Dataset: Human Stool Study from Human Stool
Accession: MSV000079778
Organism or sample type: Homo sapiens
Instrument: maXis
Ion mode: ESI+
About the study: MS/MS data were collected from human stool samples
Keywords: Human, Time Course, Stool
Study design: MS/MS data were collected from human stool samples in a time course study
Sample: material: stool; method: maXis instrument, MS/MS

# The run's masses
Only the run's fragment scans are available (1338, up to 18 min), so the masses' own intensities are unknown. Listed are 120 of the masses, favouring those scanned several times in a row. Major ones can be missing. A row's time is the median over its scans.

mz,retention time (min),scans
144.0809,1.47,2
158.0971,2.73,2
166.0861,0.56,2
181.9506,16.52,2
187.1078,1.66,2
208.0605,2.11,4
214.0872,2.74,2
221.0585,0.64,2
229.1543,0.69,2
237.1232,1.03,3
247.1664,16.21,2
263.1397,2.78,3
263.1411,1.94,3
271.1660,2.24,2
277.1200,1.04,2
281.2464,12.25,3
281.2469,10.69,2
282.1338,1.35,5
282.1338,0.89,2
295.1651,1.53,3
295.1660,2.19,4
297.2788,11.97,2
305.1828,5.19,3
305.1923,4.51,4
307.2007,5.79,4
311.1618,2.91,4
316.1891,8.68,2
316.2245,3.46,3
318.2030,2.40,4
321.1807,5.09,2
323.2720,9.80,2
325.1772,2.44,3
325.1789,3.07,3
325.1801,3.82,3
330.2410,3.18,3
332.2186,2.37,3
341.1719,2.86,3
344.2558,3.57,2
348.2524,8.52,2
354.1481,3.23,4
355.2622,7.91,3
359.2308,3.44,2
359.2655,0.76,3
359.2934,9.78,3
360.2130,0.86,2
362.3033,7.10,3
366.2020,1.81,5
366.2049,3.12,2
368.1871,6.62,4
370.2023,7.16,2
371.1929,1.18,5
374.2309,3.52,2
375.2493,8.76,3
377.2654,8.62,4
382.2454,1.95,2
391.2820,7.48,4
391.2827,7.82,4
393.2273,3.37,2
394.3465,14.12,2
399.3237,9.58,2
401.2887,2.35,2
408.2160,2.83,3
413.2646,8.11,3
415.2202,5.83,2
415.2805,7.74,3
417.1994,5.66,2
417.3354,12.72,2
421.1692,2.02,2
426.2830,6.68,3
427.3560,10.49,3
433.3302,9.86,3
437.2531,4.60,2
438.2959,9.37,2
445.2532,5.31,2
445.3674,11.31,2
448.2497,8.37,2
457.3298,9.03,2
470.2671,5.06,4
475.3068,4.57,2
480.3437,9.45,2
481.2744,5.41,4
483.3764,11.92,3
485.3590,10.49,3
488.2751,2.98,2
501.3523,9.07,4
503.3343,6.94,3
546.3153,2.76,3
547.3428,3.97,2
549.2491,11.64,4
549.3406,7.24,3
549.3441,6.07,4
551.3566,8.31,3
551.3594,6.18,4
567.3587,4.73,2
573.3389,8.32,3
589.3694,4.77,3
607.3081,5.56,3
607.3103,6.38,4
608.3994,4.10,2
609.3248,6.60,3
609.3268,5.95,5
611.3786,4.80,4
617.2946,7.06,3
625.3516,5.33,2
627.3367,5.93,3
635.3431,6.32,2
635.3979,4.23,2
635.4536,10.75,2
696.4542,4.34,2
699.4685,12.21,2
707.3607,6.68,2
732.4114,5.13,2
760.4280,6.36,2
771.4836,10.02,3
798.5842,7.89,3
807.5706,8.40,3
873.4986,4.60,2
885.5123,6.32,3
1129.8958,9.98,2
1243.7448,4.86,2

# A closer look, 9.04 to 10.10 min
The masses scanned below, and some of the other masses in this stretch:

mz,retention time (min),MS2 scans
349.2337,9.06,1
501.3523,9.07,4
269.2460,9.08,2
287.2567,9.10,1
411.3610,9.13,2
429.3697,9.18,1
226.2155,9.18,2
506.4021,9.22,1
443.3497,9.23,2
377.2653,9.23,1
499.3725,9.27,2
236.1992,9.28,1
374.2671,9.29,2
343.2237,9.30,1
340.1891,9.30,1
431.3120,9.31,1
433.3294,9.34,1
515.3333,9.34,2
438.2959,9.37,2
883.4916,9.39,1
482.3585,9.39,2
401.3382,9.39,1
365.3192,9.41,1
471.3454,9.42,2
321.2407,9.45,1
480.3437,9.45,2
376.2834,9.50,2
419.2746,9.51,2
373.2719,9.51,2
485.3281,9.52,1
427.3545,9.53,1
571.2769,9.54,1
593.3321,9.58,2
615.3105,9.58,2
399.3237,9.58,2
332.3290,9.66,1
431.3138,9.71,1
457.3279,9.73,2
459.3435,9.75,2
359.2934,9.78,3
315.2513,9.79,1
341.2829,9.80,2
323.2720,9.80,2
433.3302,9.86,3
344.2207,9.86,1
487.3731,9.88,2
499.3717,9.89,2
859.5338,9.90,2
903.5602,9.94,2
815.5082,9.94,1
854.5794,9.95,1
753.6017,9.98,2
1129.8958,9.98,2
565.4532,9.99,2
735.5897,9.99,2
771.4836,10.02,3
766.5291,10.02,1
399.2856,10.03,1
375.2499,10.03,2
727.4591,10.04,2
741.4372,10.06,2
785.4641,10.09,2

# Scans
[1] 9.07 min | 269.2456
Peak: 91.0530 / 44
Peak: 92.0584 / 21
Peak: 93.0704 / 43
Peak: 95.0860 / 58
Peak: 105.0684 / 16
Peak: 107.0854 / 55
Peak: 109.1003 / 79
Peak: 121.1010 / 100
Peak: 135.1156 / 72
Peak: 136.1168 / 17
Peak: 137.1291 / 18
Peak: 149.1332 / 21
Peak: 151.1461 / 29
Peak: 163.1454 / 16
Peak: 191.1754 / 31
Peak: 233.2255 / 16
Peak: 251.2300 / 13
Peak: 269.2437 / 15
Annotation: The ion is C17H33O2+.
Annotated peaks: 91.0530: C7H7+; 93.0704: C7H9+; 95.0860: C7H11+; 105.0684: C8H9+; 107.0854: C8H11+; 109.1003: C8H13+; 121.1010: C9H13+; 135.1156: C10H15+; 151.1461: C11H19+; 233.2255: C17H29+; 269.2437: precursor

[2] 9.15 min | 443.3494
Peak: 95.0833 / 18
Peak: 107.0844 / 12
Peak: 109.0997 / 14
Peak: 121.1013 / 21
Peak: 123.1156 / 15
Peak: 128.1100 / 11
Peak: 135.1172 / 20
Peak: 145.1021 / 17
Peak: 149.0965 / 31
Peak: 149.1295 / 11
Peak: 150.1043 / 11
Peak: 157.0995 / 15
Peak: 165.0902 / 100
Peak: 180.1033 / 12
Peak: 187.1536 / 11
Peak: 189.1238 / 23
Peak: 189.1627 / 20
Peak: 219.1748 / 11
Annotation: The ion is C29H47O3+.
Annotated peaks: 107.0844: C8H11+; 109.0997: C8H13+; 121.1013: C9H13+; 123.1156: C9H15+; 135.1172: C10H15+; 149.0965: C10H13O+; 157.0995: C12H13+; 165.0902: C10H13O2+; 189.1627: C14H21+; 219.1748: C15H23O+

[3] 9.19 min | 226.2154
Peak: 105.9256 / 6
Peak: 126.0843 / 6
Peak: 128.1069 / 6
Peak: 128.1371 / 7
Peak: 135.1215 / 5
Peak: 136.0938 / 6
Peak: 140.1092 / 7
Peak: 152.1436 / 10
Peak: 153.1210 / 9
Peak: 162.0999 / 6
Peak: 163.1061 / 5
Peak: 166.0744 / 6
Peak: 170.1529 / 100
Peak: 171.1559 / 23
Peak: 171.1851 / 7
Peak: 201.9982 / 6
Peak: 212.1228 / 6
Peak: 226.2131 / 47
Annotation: Likely formula C14H27NO ([M+H]+, ion C14H28NO+).
Annotated peaks: 128.1069: C7H14NO+; 152.1436: C10H18N+; 170.1529: C10H20NO+; 226.2131: precursor

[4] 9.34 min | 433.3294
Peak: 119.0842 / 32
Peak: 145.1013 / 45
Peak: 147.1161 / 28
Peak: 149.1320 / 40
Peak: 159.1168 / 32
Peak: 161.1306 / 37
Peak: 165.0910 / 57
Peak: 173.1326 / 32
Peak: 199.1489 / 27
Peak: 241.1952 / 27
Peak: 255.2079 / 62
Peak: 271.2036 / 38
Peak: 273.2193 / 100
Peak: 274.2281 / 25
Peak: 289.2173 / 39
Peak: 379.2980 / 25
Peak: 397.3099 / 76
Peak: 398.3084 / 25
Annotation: The ion is C27H45O4+.
Annotated peaks: 119.0842: C9H11+; 145.1013: C11H13+; 147.1161: C11H15+; 149.1320: C11H17+; 159.1168: C12H15+; 161.1306: C12H17+; 165.0910: C10H13O2+; 173.1326: C13H17+; 241.1952: C18H25+; 255.2079: C19H27+; 271.2036: C19H27O+; 273.2193: C19H29O+; 379.2980: C27H39O+; 397.3099: C27H41O2+

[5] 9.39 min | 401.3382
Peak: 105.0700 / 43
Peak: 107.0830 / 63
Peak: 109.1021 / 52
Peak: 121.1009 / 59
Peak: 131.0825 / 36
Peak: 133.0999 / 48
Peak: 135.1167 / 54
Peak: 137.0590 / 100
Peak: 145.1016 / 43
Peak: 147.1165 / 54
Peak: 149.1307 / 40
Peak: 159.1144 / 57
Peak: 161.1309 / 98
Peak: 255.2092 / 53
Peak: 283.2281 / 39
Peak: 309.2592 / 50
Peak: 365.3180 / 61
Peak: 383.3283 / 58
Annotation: The ion is C27H45O2+. Class: Steroids and steroid derivatives.
Annotated peaks: 105.0700: C8H9+; 121.1009: C9H13+; 133.0999: C10H13+; 135.1167: C10H15+; 137.0590: C8H9O2+; 145.1016: C11H13+; 147.1165: C11H15+; 149.1307: C11H17+; 161.1309: C12H17+; 255.2092: C19H27+; 365.3180: C27H41+; 383.3283: C27H43O+

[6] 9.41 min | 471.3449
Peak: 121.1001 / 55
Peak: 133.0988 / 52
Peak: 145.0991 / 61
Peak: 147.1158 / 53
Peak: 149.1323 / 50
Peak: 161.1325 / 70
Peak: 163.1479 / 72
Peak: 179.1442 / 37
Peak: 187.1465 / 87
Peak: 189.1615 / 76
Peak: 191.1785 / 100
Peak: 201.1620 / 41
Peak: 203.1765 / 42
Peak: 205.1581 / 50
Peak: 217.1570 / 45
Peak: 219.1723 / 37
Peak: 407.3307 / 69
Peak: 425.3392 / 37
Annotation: The ion is C30H47O4+. Class: Prenol lipids.
Annotated peaks: 121.1001: C9H13+; 145.0991: C11H13+; 147.1158: C11H15+; 149.1323: C11H17+; 161.1325: C12H17+; 163.1479: C12H19+; 187.1465: C14H19+; 189.1615: C14H21+; 191.1785: C14H23+; 201.1620: C15H21+; 203.1765: C15H23+; 205.1581: C14H21O+; 217.1570: C15H21O+; 219.1723: C15H23O+; 407.3307: C29H43O+; 425.3392: C29H45O2+

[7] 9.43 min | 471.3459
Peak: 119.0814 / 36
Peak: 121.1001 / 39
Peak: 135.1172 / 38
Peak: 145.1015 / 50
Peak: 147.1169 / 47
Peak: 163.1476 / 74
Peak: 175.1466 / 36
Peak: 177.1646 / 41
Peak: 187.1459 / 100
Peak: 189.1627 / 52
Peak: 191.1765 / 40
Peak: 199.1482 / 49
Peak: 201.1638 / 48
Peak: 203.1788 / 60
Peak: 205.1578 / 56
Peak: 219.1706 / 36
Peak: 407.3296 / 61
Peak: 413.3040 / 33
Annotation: Likely formula C30H46O4 ([M+H]+, ion C30H47O4+). Class: Prenol lipids.
Annotated peaks: 121.1001: C9H13+; 135.1172: C10H15+; 145.1015: C11H13+; 147.1169: C11H15+; 163.1476: C12H19+; 175.1466: C13H19+; 187.1459: C14H19+; 189.1627: C14H21+; 199.1482: C15H19+; 201.1638: C15H21+; 203.1788: C15H23+; 205.1578: C14H21O+; 407.3296: C29H43O+; 413.3040: C27H41O3+

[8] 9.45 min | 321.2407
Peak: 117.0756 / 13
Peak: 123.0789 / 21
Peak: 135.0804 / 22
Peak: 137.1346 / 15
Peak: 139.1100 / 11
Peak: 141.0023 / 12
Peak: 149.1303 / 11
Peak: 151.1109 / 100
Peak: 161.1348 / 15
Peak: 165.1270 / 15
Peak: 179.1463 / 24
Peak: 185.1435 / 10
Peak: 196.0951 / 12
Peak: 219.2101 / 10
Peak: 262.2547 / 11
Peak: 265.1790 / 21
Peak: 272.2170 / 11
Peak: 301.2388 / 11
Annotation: The ion is C20H33O3+.
Annotated peaks: 123.0789: C8H11O+; 135.0804: C9H11O+; 139.1100: C9H15O+; 149.1303: C11H17+; 151.1109: C10H15O+; 165.1270: C11H17O+; 219.2101: C16H27+; 265.1790: C16H25O3+

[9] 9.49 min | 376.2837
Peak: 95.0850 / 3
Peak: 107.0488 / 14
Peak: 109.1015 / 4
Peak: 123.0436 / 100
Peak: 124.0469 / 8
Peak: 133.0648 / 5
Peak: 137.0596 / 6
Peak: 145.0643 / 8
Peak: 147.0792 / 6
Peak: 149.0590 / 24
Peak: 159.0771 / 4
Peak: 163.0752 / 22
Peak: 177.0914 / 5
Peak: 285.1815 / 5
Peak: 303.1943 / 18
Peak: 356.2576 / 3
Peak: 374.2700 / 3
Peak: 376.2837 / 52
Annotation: The ion is C23H38NO3+. Class: Phenols.
Annotated peaks: 107.0488: C7H7O+; 123.0436: C7H7O2+; 133.0648: C9H9O+; 137.0596: C8H9O2+; 145.0643: C10H9O+; 147.0792: C10H11O+; 149.0590: C9H9O2+; 163.0752: C10H11O2+; 177.0914: C11H13O2+; 303.1943: C19H27O3+; 376.2837: precursor

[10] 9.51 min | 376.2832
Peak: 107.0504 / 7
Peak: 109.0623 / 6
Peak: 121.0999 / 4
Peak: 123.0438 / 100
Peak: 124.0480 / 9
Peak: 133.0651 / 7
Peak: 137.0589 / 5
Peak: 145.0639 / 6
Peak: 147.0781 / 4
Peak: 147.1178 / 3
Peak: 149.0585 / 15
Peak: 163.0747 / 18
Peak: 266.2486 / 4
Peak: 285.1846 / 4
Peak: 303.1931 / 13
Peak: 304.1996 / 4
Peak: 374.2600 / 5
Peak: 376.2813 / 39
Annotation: The ion is C23H38NO3+. Class: Phenols.
Annotated peaks: 121.0999: C9H13+; 123.0438: C7H7O2+; 133.0651: C9H9O+; 137.0589: C8H9O2+; 145.0639: C10H9O+; 149.0585: C9H9O2+; 163.0747: C10H11O2+; 303.1931: C19H27O3+; 376.2813: precursor

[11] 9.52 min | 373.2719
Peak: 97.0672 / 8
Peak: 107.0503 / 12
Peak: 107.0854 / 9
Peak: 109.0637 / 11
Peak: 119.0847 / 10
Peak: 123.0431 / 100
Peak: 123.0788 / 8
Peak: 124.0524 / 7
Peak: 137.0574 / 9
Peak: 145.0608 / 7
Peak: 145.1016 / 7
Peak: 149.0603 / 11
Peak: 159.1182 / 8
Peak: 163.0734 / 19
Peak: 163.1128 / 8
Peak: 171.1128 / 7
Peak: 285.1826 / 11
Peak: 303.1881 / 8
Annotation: The ion is C24H37O3+.
Annotated peaks: 107.0854: C8H11+; 109.0637: C7H9O+; 119.0847: C9H11+; 123.0431: C7H7O2+; 123.0788: C8H11O+; 145.1016: C11H13+; 163.0734: C10H11O2+; 285.1826: C19H25O2+

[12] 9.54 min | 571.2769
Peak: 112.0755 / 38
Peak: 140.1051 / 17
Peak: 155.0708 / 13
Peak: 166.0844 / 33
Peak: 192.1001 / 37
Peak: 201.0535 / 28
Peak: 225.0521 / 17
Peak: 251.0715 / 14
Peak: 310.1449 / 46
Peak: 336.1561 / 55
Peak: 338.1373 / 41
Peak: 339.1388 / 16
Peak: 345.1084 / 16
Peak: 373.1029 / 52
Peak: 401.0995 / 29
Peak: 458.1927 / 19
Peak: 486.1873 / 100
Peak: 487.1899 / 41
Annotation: [M+H]+ of C34H38N2O6; a weak lead is O=C(C1C=CC(c2ccc3c(c2)OCO3)C(C=Cc2ccc3c(c2)OCO3)C1C(=O)N1CCCCC1)N1CCCCC1 or something close to it. Class: Benzodioxoles.
Candidates for C34H38N2O6 [M+H]+, with the chance of each: O=C(C1C=CC(c2ccc3c(c2)OCO3)C(C=Cc2ccc3c(c2)OCO3)C1C(=O)N1CCCCC1)N1CCCCC1 0.29; O=C(C1C=CC(c2ccc3c(c2)OCO3)C(C(=O)N2CCCCC2)C1C=Cc1ccc2c(c1)OCO2)N1CCCCC1 0.13; Pipercyclobutanamide A(rel), O=C(C=CC1C(C=Cc2ccc3c(c2)OCO3)C(C(=O)N2CCCCC2)C1c1ccc2c(c1)OCO2)N1CCCCC1 0.05; O=C(C=CC1C(c2ccc3c(c2)OCO3)C=CC(C(=O)N2CCCCC2)C1c1ccc2c(c1)OCO2)N1CCCCC1 0.05; O=C(C1C(C=Cc2ccc3c(c2)OCO3)C(C=Cc2ccc3c(c2)OCO3)C1C(=O)N1CCCCC1)N1CCCCC1 0.03; not listed 0.45
Annotated peaks: 112.0755: C6H10NO+; 140.1051: C8H14NO+; 166.0844: C9H12NO2+; 192.1001: C11H14NO2+; 201.0535: C12H9O3+; 225.0521: C14H9O3+; 336.1561: C21H22NO3+; 338.1373: C20H20NO4+; 373.1029: C23H17O5+; 401.0995: C24H17O6+; 458.1927: C28H28NO5+; 486.1873: C29H28NO6+

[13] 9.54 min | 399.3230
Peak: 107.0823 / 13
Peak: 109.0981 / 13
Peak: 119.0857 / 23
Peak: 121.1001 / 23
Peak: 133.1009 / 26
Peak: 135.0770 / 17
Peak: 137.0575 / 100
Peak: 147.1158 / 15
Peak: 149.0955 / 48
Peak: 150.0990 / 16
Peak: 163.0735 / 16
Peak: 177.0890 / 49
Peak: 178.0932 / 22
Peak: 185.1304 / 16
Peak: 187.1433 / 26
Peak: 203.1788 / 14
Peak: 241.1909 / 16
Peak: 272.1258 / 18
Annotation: Ion formula probably C27H43O2+.
Candidates for C27H44O3 [M+H-H2O]+, with the chance of each: Calcitriol, C=C1C(=CC=C2CCCC3(C)C2CCC3C(C)CCCC(C)(C)O)CC(O)CC1O 0.25; not listed 0.75
Annotated peaks: 119.0857: C9H11+; 121.1001: C9H13+; 133.1009: C10H13+; 147.1158: C11H15+; 149.0955: C10H13O+; 163.0735: C10H11O2+; 177.0890: C11H13O2+; 185.1304: C14H17+; 203.1788: C15H23+

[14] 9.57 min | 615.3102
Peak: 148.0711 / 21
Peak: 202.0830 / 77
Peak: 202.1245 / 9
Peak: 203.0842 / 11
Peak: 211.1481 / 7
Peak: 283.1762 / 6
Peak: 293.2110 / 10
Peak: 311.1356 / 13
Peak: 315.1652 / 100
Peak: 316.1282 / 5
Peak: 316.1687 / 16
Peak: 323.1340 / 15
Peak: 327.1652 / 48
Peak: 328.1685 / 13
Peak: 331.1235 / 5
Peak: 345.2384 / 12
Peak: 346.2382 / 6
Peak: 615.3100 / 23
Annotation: Likely formula C33H44N4O6 ([M+Na]+, ion C33H44N4NaO6+). Class: Tetrapyrroles and derivatives.
Candidates for C33H44N4O6 [M+Na]+, with the chance of each: C=CC1=C(C)C(Cc2[nH]c(CC3=C(CCC(=O)O)C(C)C(=CC4NC(=O)C(C)C4CC)N3)c(CCC(=O)O)c2C)NC1=O 0.14; not listed 0.86
Annotated peaks: 202.0830: C10H13NNaO2+; 211.1481: C16H19+; 293.2110: C18H29O3+; 615.3100: precursor

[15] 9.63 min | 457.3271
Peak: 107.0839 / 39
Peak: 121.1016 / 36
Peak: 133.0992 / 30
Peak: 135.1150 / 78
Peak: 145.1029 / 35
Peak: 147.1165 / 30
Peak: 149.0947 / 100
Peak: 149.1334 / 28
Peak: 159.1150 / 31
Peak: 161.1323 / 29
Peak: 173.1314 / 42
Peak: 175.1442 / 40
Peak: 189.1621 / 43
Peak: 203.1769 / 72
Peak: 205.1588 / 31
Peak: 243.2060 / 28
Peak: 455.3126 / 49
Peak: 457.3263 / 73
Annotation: Ion formula probably C29H45O4+. A better scan would help confirm this.
Annotated peaks: 107.0839: C8H11+; 121.1016: C9H13+; 133.0992: C10H13+; 135.1150: C10H15+; 147.1165: C11H15+; 149.0947: C10H13O+; 159.1150: C12H15+; 161.1323: C12H17+; 173.1314: C13H17+; 189.1621: C14H21+; 203.1769: C15H23+; 205.1588: C14H21O+; 457.3263: precursor

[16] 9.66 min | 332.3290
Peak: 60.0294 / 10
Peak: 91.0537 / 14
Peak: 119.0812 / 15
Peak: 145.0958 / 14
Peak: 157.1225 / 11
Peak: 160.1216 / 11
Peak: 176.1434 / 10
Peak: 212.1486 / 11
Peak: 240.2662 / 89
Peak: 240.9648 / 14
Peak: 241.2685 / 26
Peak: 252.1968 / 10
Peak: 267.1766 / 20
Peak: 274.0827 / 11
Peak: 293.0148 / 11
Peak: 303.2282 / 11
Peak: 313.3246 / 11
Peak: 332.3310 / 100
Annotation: [M]+ of C23H42N; a weak lead is Benzyl-dimethyl-tetradecylammonium, CCCCCCCCCCCCCC[N+](C)(C)Cc1ccccc1 or something close to it.

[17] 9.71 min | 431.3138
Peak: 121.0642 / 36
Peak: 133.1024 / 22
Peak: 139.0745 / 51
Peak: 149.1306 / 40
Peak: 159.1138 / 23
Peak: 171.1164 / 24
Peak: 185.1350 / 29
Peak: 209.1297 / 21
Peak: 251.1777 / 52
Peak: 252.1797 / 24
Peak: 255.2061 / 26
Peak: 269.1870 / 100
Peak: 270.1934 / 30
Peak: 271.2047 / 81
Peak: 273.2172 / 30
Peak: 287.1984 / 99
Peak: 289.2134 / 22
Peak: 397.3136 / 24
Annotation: Likely Ruscogenin, CC1CCC2(OC1)OC1CC3C4CC=C5CC(O)CC(O)C5(C)C4CCC3(C)C1C2C or a close isomer (C27H42O4, [M+H]+).
Candidates for C27H42O4 [M+H]+, with the chance of each: Ruscogenin, CC1CCC2(OC1)OC1CC3C4CC=C5CC(O)CC(O)C5(C)C4CCC3(C)C1C2C 0.48; Yuccagenin, CC1CCC2(OC1)OC1CC3C4CC=C5CC(O)C(O)CC5(C)C4CCC3(C)C1C2C 0.25; CC1CCC2(OC1)OC1CC3C4CC=C5CC(OO)CCC5(C)C4CCC3(C)C1C2C 0.03; not listed 0.24
Annotated peaks: 121.0642: C8H9O+; 139.0745: C8H11O2+; 149.1306: C11H17+; 171.1164: C13H15+; 209.1297: C16H17+; 269.1870: C19H25O+; 271.2047: C19H27O+; 287.1984: C19H27O2+; 289.2134: C19H29O2+

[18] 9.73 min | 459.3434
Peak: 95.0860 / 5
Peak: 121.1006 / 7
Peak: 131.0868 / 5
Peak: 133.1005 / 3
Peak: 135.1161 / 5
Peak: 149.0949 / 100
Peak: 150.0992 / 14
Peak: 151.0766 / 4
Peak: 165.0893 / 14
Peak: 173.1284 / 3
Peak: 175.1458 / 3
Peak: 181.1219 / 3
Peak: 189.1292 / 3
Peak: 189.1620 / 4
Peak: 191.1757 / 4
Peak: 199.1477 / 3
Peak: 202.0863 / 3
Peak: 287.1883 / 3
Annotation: Ion formula probably C29H47O4+. A better scan would help confirm this.
Annotated peaks: 95.0860: C7H11+; 121.1006: C9H13+; 135.1161: C10H15+; 149.0949: C10H13O+; 165.0893: C10H13O2+; 189.1620: C14H21+

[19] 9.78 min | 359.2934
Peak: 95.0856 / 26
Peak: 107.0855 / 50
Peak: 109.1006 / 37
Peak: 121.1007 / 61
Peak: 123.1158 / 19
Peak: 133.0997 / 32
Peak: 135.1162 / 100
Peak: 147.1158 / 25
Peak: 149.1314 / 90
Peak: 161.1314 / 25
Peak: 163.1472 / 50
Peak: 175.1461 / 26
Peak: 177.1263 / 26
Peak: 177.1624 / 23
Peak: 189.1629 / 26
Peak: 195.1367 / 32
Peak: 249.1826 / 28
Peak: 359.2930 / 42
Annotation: Lithocholic acid, C24H40O3, [M+H-H2O]+, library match (level 2). SMILES CC(CCC(=O)O)C1CCC2C3CCC4CC(O)CCC4(C)C3CCC12C. Class: Lipids and lipid-like molecules / Steroids and steroid derivatives.
Annotated peaks: 95.0856: C7H11+; 107.0855: C8H11+; 109.1006: C8H13+; 121.1007: C9H13+; 123.1158: C9H15+; 133.0997: C10H13+; 135.1162: C10H15+; 147.1158: C11H15+; 149.1314: C11H17+; 161.1314: C12H17+; 163.1472: C12H19+; 175.1461: C13H19+; 177.1263: C12H17O+; 177.1624: C13H21+; 189.1629: C14H21+; 195.1367: C12H19O2+; 249.1826: C16H25O2+; 359.2930: precursor

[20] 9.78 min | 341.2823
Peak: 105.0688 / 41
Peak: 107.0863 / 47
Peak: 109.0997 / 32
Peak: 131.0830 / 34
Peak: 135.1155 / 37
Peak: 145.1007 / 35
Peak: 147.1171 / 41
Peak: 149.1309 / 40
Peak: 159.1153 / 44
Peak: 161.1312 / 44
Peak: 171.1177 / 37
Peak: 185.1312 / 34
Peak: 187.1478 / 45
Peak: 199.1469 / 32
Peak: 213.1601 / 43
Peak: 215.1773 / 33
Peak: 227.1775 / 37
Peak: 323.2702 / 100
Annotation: Comes out with scan 19, and the two masses fit one molecule, C24H40O3, as [M+H-H2O]+ there and [M+H-2H2O]+ here. The ion is then C24H37O+.
Annotated peaks: 105.0688: C8H9+; 109.0997: C8H13+; 135.1155: C10H15+; 145.1007: C11H13+; 147.1171: C11H15+; 149.1309: C11H17+; 159.1153: C12H15+; 161.1312: C12H17+; 185.1312: C14H17+; 187.1478: C14H19+; 199.1469: C15H19+; 215.1773: C16H23+; 227.1775: C17H23+; 323.2702: C24H35+

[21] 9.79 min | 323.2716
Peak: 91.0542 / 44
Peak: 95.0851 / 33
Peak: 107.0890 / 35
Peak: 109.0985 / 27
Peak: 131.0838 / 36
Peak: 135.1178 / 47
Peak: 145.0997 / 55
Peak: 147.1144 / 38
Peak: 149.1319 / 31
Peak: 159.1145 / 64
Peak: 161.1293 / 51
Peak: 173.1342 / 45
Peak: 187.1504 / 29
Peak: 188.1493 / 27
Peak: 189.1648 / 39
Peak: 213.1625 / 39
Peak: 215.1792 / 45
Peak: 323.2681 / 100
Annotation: Fragments with one fitting formula: 149.1319 C11H17+, 95.0851 C7H11+, 91.0542 C7H7+. Possible markers: 91.0542 (benzyl or tropylium). No confident formula. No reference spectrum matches.

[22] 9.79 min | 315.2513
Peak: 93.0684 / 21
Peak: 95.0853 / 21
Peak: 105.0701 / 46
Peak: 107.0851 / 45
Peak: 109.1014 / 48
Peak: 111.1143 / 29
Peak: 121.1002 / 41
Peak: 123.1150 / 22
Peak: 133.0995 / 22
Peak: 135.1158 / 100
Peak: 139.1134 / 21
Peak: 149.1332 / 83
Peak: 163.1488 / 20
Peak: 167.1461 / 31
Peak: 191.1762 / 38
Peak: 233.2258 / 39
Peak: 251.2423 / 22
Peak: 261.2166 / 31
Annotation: Ion formula probably C18H35O4+.
Annotated peaks: 93.0684: C7H9+; 95.0853: C7H11+; 105.0701: C8H9+; 107.0851: C8H11+; 109.1014: C8H13+; 121.1002: C9H13+; 123.1150: C9H15+; 133.0995: C10H13+; 135.1158: C10H15+; 233.2258: C17H29+

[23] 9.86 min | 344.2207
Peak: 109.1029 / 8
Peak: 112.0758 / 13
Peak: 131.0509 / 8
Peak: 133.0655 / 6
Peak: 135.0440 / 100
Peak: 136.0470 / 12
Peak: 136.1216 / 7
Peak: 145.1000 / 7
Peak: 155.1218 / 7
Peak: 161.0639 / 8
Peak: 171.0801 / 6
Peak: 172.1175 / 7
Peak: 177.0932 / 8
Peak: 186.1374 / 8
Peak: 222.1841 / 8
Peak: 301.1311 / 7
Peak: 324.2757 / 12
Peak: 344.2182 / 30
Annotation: Likely formula C21H29NO3 ([M+H]+, ion C21H30NO3+). Class: Benzodioxoles.
Annotated peaks: 112.0758: C6H10NO+; 135.0440: C8H7O2+; 145.1000: C11H13+; 171.0801: C12H11O+; 222.1841: C14H24NO+; 344.2182: precursor

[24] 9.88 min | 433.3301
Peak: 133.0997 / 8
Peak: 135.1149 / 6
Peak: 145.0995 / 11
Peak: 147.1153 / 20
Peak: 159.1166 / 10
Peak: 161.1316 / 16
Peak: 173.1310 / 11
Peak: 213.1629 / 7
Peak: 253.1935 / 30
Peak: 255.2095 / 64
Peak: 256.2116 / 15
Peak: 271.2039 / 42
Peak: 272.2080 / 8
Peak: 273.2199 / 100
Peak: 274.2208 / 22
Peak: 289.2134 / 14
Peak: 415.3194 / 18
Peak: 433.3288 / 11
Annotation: The ion is C27H45O4+.
Annotated peaks: 133.0997: C10H13+; 135.1149: C10H15+; 145.0995: C11H13+; 147.1153: C11H15+; 159.1166: C12H15+; 161.1316: C12H17+; 173.1310: C13H17+; 213.1629: C16H21+; 255.2095: C19H27+; 271.2039: C19H27O+; 273.2199: C19H29O+; 289.2134: C19H29O2+; 415.3194: C27H43O3+; 433.3288: precursor

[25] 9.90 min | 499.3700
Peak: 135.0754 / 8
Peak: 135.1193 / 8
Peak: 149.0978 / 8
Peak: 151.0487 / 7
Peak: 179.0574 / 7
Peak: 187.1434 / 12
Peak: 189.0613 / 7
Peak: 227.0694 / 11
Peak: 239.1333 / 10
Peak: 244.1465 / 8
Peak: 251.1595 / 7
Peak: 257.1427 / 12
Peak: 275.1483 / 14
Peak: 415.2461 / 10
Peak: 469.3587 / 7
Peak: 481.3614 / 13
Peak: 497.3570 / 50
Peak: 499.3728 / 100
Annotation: Mass differences fit H2O to 481.3614, CH2O to 469.3587. Candidate ion formulas, none certain: C27H51N2O6+ 0.24. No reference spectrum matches.

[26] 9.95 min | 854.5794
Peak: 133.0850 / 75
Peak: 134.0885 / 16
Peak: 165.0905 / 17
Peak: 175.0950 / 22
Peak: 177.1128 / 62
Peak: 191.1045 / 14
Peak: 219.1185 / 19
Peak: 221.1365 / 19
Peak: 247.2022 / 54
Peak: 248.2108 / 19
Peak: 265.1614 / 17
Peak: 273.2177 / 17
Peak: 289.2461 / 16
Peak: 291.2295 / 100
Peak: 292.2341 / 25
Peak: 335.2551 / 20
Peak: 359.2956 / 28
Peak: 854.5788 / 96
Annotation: Ion formula probably C43H84NO15+. The call may need more than this one scan.
Annotated peaks: 133.0850: C6H13O3+; 165.0905: C10H13O2+; 175.0950: C8H15O4+; 191.1045: C12H15O2+; 221.1365: C10H21O5+; 247.2022: C17H27O+; 265.1614: C12H25O6+; 273.2177: C19H29O+; 291.2295: C19H31O2+; 335.2551: C21H35O3+

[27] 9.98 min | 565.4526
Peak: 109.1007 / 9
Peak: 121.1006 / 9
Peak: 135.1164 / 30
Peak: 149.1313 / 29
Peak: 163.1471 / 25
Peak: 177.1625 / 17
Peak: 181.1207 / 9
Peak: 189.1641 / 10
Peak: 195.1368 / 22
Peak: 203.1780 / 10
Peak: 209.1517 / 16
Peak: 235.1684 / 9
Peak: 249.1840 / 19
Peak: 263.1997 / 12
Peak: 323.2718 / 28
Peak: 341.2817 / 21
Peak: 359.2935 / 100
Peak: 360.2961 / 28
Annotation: Fragments with one fitting formula: 163.1471 C12H19+, 149.1313 C11H17+, 135.1164 C10H15+, 121.1006 C9H13+, 109.1007 C8H13+. No confident formula. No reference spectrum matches.

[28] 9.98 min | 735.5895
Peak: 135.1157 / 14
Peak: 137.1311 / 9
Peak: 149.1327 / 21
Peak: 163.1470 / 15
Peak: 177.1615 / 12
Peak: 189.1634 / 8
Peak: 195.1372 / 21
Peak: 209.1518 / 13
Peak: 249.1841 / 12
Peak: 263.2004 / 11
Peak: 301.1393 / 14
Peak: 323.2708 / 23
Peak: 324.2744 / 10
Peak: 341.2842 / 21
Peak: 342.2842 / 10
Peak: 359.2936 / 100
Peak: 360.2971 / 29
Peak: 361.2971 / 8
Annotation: [M+H]+ of C48H78O5; a weak lead is CC(CCC(=O)OC1CCC2(C)C(CCC3C2CCC2(C)C(C(C)CCC(=O)O)CCC32)C1)C1CCC2C3CCC4CC(O)CCC4(C)C3CCC12C or something close to it.
Candidates for C48H78O5 [M+H]+, with the chance of each: CC(CCC(=O)OC1CCC2(C)C(CCC3C2CCC2(C)C(C(C)CCC(=O)O)CCC32)C1)C1CCC2C3CCC4CC(O)CCC4(C)C3CCC12C 0.25; CC(CCC(=O)OC(=O)CCC(C)C1CCC2C3CCC4CC(O)CCC4(C)C3CCC12C)C1CCC2C3CCC4CC(O)CCC4(C)C3CCC12C 0.04; not listed 0.71
Annotated peaks: 135.1157: C10H15+; 137.1311: C10H17+; 149.1327: C11H17+; 163.1470: C12H19+; 177.1615: C13H21+; 189.1634: C14H21+; 195.1372: C12H19O2+; 209.1518: C13H21O2+; 249.1841: C16H25O2+; 263.2004: C17H27O2+; 301.1393: C18H21O4+; 323.2708: C24H35+; 341.2842: C24H37O+; 359.2936: C24H39O2+

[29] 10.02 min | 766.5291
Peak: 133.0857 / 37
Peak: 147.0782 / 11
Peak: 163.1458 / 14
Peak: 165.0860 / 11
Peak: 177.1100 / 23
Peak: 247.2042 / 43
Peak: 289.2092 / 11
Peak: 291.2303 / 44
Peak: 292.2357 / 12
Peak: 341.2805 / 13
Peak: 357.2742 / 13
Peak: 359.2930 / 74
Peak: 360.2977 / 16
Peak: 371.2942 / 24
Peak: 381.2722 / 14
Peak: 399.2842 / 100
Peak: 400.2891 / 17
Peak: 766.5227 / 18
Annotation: Ion formula probably C39H76NO13+.
Candidates for C39H72O13 [M+NH4]+, with the chance of each: CCCCCCCCCc1ccc(OCCOCCOCCOCCOCCOCCOCCOCCOCCOCCOCCOCCO)cc1 0.21; not listed 0.79
Annotated peaks: 133.0857: C6H13O3+; 147.0782: C10H11O+; 163.1458: C12H19+; 177.1100: C8H17O4+; 247.2042: C17H27O+; 291.2303: C19H31O2+; 341.2805: C24H37O+; 357.2742: C24H37O2+; 359.2930: C24H39O2+; 371.2942: C25H39O2+; 399.2842: C26H39O3+; 766.5227: precursor

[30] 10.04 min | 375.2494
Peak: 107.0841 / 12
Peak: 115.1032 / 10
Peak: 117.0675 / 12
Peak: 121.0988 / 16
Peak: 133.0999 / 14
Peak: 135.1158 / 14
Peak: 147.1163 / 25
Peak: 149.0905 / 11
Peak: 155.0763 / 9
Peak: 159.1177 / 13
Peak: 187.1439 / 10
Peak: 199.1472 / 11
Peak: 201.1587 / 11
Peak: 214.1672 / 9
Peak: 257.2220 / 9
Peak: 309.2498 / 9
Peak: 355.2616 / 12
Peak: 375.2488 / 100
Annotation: Ion formula probably C23H35O4+. A better scan would help confirm this.

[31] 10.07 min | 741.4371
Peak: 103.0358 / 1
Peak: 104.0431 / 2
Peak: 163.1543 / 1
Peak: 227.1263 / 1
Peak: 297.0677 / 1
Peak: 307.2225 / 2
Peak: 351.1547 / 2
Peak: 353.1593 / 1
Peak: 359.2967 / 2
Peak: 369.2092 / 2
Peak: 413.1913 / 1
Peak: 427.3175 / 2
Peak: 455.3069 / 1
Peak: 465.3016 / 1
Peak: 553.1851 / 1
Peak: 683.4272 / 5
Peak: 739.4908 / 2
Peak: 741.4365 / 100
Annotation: Likely formula C37H66O13 ([M+Na]+, ion C37H66NaO13+). Another ion of the same compound would help confirm this.
Annotated peaks: 227.1263: C12H19O4+; 353.1593: C18H25O7+; 369.2092: C16H33O9+; 427.3175: C26H44NaO3+; 455.3069: C27H44NaO4+; 465.3016: C23H45O9+; 741.4365: precursor

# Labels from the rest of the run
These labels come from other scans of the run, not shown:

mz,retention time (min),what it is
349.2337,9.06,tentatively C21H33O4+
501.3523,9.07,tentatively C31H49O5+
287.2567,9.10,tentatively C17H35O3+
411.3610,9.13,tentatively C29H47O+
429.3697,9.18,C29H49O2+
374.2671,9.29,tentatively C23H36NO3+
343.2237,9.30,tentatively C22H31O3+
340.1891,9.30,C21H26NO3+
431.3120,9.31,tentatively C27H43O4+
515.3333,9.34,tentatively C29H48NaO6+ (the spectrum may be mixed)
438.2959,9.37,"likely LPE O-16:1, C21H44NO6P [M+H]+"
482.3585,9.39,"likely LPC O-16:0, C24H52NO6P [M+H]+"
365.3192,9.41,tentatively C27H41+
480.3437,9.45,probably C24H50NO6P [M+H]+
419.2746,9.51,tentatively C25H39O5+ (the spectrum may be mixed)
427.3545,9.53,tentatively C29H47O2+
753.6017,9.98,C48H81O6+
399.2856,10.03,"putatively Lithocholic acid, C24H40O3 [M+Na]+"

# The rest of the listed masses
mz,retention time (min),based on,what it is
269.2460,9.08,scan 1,C17H33O2+
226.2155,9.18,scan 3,probably C14H27NO [M+H]+
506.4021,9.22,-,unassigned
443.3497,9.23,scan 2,C29H47O3+
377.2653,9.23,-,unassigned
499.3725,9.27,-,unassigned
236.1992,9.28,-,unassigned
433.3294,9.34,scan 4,C27H45O4+
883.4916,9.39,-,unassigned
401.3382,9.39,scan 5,C27H45O2+
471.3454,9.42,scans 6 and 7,probably C30H46O4 [M+H]+
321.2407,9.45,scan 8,C20H33O3+
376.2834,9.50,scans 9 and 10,C23H38NO3+
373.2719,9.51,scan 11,C24H37O3+
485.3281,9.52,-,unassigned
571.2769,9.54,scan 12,"tentatively O=C(C1C=CC(c2ccc3c(c2)OCO3)C(C=Cc2ccc3c(c2)OCO3)C1C(=O)N1CCCCC1)N1CCCCC1 or an isomer, C34H38N2O6 [M+H]+"
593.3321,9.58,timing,probably [M+H]+ of the molecule that gives 615.3105 (C33H44N4O6)
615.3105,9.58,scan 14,probably C33H44N4O6 [M+Na]+
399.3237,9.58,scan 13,tentatively C27H43O2+
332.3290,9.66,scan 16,"tentatively Benzyl-dimethyl-tetradecylammonium or an isomer, C23H42N [M]+, usually a lab contaminant"
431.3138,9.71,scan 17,"likely Ruscogenin or an isomer, C27H42O4 [M+H]+"
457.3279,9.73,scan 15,tentatively C29H45O4+
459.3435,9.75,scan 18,tentatively C29H47O4+
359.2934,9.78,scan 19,"putatively Lithocholic acid, C24H40O3 [M+H-H2O]+"
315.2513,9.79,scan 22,tentatively C18H35O4+
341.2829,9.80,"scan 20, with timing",probably [M+H-2H2O]+ of the molecule that gives 359.2934 (putatively Lithocholic acid)
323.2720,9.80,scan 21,unassigned
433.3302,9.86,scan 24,C27H45O4+
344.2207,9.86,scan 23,probably C21H29NO3 [M+H]+
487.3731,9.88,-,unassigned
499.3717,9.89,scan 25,unassigned
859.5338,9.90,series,"probably a PEG-type polymer or detergent, one of a series 44.026 Da apart in neutral mass"
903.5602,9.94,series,"probably a PEG-type polymer or detergent, one of a series 44.026 Da apart in neutral mass"
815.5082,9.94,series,"probably a PEG-type polymer or detergent, one of a series 44.026 Da apart in neutral mass"
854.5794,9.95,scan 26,tentatively C43H84NO15+
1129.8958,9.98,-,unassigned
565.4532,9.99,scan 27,unassigned
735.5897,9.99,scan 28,"tentatively CC(CCC(=O)OC1CCC2(C)C(CCC3C2CCC2(C)C(C(C)CCC(=O)O)CCC32)C1)C1CCC2C3CCC4CC(O)CCC4(C)C3CCC12C or an isomer, C48H78O5 [M+H]+"
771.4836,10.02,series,"probably a PEG-type polymer or detergent, one of a series 44.026 Da apart in neutral mass"
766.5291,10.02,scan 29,tentatively C39H76NO13+
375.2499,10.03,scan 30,tentatively C23H35O4+
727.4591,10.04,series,"probably a PEG-type polymer or detergent, one of a series 44.026 Da apart in neutral mass"
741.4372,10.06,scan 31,probably C37H66O13 [M+Na]+
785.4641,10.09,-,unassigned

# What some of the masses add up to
- At 9.58 min, 2 masses probably come from one molecule, C33H44N4O6: 615.3105 [M+Na]+ and 593.3321 [M+H]+.
- At 9.78 min, 2 masses probably come from one molecule, putatively Lithocholic acid (C24H40O3): 359.2934 [M+H-H2O]+ and 341.2829 [M+H-2H2O]+.